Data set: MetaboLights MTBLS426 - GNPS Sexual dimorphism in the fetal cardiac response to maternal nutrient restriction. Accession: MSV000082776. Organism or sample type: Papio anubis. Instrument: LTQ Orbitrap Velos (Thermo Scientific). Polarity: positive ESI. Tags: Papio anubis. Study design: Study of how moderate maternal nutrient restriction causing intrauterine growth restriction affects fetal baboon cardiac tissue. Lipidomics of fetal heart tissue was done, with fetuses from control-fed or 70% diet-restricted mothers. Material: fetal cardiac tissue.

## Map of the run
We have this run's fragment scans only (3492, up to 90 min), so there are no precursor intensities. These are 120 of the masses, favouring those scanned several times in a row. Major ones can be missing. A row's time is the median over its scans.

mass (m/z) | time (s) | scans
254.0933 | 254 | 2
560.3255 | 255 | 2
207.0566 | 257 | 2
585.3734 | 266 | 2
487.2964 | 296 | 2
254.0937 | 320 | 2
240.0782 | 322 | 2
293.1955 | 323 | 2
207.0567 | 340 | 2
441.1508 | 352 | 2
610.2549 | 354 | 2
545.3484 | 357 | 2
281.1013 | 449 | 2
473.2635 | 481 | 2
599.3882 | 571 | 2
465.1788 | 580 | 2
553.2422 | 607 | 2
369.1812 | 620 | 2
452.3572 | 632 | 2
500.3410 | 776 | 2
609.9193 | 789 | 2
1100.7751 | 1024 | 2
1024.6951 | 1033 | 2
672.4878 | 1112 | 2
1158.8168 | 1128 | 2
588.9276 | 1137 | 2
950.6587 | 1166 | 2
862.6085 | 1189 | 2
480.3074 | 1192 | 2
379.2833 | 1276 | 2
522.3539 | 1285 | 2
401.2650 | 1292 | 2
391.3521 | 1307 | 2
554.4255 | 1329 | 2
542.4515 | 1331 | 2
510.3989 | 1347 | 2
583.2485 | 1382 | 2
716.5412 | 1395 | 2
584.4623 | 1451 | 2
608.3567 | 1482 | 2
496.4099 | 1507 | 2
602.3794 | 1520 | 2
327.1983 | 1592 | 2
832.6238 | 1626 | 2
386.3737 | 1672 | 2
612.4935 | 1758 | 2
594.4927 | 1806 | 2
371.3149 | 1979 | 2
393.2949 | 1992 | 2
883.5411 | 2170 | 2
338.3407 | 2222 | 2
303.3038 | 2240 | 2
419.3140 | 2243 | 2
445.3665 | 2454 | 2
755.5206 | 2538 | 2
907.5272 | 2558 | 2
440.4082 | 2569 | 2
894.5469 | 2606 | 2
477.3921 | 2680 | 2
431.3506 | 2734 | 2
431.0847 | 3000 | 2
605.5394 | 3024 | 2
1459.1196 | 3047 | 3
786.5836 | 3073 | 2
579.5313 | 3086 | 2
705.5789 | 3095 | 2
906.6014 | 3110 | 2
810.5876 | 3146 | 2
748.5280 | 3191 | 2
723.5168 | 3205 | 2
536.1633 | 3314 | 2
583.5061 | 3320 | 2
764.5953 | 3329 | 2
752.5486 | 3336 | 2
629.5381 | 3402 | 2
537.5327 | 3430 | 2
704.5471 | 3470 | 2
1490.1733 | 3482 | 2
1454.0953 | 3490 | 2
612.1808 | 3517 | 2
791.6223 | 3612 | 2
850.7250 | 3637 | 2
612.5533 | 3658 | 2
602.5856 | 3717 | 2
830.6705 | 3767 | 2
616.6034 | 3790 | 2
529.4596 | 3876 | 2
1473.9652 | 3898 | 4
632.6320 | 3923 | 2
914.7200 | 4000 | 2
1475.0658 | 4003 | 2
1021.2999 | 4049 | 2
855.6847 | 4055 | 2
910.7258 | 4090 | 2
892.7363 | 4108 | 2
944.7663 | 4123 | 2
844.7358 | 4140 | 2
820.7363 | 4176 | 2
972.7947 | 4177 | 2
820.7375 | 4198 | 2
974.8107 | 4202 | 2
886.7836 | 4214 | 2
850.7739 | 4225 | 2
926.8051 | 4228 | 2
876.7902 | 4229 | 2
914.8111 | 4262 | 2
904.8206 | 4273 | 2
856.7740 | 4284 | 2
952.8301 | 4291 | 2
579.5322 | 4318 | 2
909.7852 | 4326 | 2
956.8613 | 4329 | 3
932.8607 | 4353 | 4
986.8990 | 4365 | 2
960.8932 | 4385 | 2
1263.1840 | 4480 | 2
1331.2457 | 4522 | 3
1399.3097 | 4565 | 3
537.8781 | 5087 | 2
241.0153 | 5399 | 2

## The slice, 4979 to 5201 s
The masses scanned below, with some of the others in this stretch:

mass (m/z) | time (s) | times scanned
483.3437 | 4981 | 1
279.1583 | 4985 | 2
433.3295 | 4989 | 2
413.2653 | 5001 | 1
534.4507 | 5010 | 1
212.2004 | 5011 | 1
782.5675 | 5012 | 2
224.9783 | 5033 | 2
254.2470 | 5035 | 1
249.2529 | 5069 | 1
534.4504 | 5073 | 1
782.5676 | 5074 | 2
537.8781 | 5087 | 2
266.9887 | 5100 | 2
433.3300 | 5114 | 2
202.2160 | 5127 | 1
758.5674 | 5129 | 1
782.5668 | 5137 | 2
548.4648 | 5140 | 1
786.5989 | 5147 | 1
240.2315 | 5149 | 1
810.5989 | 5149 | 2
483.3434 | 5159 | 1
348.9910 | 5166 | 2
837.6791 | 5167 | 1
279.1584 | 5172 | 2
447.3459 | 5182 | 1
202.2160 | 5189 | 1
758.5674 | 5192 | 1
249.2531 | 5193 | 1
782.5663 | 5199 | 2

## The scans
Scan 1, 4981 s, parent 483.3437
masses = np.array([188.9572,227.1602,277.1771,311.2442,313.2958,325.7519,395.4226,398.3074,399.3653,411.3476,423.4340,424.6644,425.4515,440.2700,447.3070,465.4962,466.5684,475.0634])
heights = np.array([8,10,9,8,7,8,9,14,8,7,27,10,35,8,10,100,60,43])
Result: Ion formula C29H48NaO4+; adduct and structure open. This ion alone may not settle the call. Much of the strong signal is not assigned to this ion.

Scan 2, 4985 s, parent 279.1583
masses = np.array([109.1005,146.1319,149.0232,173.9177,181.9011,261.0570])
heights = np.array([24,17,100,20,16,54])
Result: Ion C16H23O4+, likely [M+H]+ of C16H22O4; structure open. (p = 0.95).
Peaks:
m/z 109.1005 C8H13+
m/z 149.0232 C8H5O3+

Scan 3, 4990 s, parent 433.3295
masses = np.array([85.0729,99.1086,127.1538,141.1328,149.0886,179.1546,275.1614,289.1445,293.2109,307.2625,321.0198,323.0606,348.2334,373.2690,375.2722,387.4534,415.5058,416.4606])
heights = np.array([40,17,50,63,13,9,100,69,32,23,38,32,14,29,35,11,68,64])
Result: Tentative composition C27H45O4+. Much of the strong signal is not assigned to this ion.

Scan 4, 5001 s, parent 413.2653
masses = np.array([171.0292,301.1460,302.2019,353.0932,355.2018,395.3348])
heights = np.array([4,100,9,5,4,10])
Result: Tentative composition C24H38NaO4+. Much of the strong signal is not assigned to this ion.

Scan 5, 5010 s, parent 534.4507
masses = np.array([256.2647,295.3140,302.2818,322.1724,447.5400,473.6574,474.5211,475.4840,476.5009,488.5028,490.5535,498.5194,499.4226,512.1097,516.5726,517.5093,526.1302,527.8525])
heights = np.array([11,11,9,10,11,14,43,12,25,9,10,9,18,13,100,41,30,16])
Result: Tentative composition C33H60NO4+. Much of the strong signal is not assigned to this ion.

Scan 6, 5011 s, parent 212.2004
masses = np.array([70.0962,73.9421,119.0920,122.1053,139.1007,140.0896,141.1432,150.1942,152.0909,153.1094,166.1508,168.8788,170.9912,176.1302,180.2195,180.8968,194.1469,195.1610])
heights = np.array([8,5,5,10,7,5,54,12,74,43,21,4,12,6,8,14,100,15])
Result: Tentative composition C13H26NO+. Much of the strong signal is not assigned to this ion.

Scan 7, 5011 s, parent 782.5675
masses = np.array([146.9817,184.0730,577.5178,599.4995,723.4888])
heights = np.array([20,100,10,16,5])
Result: Ion formula C42H82NNaO8P+; adduct and structure open. (p = 0.97).
Peaks:
m/z 146.9817 C2H5NaO4P+
m/z 723.4888 C39H73NaO8P+ (loss of C3H9N)

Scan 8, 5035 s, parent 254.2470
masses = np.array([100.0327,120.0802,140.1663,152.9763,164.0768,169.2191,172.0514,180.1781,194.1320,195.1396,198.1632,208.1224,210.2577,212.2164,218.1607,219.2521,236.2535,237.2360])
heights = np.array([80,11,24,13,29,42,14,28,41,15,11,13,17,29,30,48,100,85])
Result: Losses from the precursor: CO2 to 210.2577.

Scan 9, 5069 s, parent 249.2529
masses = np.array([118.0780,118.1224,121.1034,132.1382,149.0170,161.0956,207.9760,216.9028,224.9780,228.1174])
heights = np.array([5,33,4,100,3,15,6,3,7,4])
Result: Small ions: 132.1382 C7H18NO+, 118.1224 C6H16NO+.

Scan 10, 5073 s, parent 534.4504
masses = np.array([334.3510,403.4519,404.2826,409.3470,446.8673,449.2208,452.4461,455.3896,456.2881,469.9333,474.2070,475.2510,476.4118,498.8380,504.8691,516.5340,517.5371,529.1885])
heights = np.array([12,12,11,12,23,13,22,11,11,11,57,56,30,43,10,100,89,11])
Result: Tentative composition C33H60NO4+. Much of the strong signal is not assigned to this ion.

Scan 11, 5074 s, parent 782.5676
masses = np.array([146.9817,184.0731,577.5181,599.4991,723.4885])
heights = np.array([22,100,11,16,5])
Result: Ion formula C42H82NNaO8P+; adduct and structure open. (p = 0.97).
Peaks:
m/z 146.9817 C2H5NaO4P+
m/z 723.4885 C39H73NaO8P+ (loss of C3H9N)

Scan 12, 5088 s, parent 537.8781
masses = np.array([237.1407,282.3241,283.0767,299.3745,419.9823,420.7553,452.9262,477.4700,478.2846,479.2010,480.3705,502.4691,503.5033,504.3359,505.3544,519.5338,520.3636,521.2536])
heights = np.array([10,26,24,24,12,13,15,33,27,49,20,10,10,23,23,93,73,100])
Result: Likely inorganic or metal-containing ion. This scan alone may not settle the call. (p = 0.78)

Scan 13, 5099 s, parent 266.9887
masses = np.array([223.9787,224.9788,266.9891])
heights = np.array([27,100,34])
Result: Likely inorganic or metal-containing ion. (p = 0.80)

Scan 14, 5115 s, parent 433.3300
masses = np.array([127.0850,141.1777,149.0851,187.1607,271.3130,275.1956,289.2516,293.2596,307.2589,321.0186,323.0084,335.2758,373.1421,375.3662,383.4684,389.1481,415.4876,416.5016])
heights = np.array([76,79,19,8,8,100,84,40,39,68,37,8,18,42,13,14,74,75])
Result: Tentative composition C27H45O4+. Much of the strong signal is not assigned to this ion.

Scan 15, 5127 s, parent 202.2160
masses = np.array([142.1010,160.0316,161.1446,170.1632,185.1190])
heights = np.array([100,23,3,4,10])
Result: Tentative composition C12H28NO+. Much of the strong signal is not assigned to this ion.

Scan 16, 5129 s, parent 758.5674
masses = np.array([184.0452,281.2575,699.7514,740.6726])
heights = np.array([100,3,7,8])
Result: Ion formula C42H81NO8P+; adduct and structure open.

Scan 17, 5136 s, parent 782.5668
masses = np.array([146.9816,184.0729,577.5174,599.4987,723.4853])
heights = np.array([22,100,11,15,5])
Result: Ion formula C42H82NNaO8P+; adduct and structure open. (p = 0.97). Class: Glycerophospholipids.
Peaks:
m/z 146.9816 C2H5NaO4P+

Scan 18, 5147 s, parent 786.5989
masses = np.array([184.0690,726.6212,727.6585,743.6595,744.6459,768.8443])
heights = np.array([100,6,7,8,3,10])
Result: Tentative composition C44H85NO8P+.

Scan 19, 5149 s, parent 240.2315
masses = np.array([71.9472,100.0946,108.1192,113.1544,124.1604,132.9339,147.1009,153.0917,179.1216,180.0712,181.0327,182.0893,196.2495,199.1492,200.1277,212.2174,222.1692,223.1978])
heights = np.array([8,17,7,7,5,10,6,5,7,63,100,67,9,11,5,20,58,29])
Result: Tentative composition C15H30NO+. Much of the strong signal is not assigned to this ion.

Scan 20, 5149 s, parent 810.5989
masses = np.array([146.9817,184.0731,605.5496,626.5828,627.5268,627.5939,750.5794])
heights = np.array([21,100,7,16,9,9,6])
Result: Ion C46H85NO8P+, likely [M+H]+ of C46H84NO8P; structure open. (p = 0.98).
Peaks:
m/z 184.0731 C5H15NO4P+
m/z 605.5496 C39H73O4+
m/z 750.5794 C44H81NO6P+ (loss of C2H4O2)

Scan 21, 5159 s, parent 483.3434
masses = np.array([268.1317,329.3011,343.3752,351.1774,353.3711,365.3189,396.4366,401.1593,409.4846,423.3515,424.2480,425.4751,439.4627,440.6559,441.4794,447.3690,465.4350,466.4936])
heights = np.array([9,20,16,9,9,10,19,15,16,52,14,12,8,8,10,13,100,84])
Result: Tentative composition C29H48NaO4+. This scan alone may not settle the call. Much of the strong signal is not assigned to this ion.

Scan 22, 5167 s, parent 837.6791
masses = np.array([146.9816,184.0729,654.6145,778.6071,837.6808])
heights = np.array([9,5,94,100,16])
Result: Likely the lipid SM 42:1;O2 (C47H95N2O6P, [M+Na]+). (p = 0.80).
Peaks:
m/z 146.9816 C2H5NaO4P+
m/z 778.6071 C44H86NNaO6P+ (loss of C3H9N)
m/z 837.6808 precursor

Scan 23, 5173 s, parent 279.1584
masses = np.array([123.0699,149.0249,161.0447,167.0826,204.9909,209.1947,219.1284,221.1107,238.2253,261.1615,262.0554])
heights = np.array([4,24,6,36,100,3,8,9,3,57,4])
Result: Ion formula C16H23O4+; adduct and structure open. This scan alone may not settle the call. Much of the strong signal is not assigned to this ion.

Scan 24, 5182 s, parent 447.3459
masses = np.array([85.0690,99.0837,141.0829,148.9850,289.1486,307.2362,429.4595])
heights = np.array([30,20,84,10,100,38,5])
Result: Tentative composition C28H47O4+. Much of the strong signal is not assigned to this ion.

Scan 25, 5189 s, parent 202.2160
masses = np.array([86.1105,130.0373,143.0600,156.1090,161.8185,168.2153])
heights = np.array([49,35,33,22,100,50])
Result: Tentative composition C12H28NO+. Much of the strong signal is not assigned to this ion.

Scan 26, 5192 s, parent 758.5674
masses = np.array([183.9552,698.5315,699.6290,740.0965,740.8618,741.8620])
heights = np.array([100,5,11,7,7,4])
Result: Tentative composition C42H81NO8P+. (p = 0.84) Class: Glycerophospholipids.

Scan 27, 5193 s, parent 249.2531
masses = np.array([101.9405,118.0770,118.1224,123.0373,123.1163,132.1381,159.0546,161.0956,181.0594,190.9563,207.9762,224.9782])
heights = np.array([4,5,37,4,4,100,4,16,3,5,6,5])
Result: Small ions: 132.1381 C7H18NO+, 118.1224 C6H16NO+.

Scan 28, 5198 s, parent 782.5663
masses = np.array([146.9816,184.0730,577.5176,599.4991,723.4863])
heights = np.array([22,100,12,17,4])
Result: Ion formula C42H82NNaO8P+; adduct and structure open. (p = 0.97). Class: Glycerophospholipids.
Peaks:
m/z 146.9816 C2H5NaO4P+

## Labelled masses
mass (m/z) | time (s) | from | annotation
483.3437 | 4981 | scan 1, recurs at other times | probably C29H48NaO4+ (the spectrum may be mixed) (perhaps background, or a peak's tail)
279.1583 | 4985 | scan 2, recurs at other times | probably C16H22O4 [M+H]+ (perhaps background, or a peak's tail)
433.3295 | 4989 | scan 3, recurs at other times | tentatively C27H45O4+ (the spectrum may be mixed) (perhaps background, or a peak's tail)
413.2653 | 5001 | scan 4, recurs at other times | tentatively C24H38NaO4+ (the spectrum may be mixed) (perhaps background, or a peak's tail)
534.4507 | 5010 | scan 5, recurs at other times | tentatively C33H60NO4+ (the spectrum may be mixed) (perhaps background, or a peak's tail)
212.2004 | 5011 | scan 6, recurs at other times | tentatively C13H26NO+ (the spectrum may be mixed) (perhaps background, or a peak's tail)
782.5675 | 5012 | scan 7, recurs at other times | C42H82NNaO8P+ (perhaps background, or a peak's tail)
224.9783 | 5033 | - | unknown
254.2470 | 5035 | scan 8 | unknown
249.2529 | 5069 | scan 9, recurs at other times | unknown (perhaps background, or a peak's tail)
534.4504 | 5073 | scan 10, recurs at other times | tentatively C33H60NO4+ (the spectrum may be mixed) (perhaps background, or a peak's tail)
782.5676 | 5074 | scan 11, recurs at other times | C42H82NNaO8P+ (perhaps background, or a peak's tail)
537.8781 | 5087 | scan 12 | probably an inorganic or metal-containing ion
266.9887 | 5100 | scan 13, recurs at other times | probably an inorganic or metal-containing ion (perhaps background, or a peak's tail)
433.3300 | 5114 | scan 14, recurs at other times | tentatively C27H45O4+ (the spectrum may be mixed) (perhaps background, or a peak's tail)
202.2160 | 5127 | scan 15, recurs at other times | tentatively C12H28NO+ (the spectrum may be mixed) (perhaps background, or a peak's tail)
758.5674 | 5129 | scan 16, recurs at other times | probably C42H81NO8P+ (perhaps background, or a peak's tail)
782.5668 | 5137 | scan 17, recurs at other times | C42H82NNaO8P+ (perhaps background, or a peak's tail)
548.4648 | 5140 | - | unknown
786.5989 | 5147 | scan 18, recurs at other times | tentatively C44H85NO8P+ (perhaps background, or a peak's tail)
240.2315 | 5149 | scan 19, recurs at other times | tentatively C15H30NO+ (the spectrum may be mixed) (perhaps background, or a peak's tail)
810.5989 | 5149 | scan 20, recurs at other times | probably C46H84NO8P [M+H]+ (perhaps background, or a peak's tail)
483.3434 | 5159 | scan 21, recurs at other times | tentatively C29H48NaO4+ (the spectrum may be mixed) (perhaps background, or a peak's tail)
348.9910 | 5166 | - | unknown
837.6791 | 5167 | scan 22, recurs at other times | likely SM 42:1;O2, C47H95N2O6P [M+Na]+ (perhaps background, or a peak's tail)
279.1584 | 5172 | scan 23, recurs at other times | probably C16H23O4+ (the spectrum may be mixed) (perhaps background, or a peak's tail)
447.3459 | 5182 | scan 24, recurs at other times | tentatively C28H47O4+ (the spectrum may be mixed) (perhaps background, or a peak's tail)
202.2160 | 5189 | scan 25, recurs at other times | tentatively C12H28NO+ (the spectrum may be mixed) (perhaps background, or a peak's tail)
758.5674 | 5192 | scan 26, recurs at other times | tentatively C42H81NO8P+ (perhaps background, or a peak's tail)
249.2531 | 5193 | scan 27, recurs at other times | unknown (perhaps background, or a peak's tail)
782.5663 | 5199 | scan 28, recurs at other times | C42H82NNaO8P+ (perhaps background, or a peak's tail)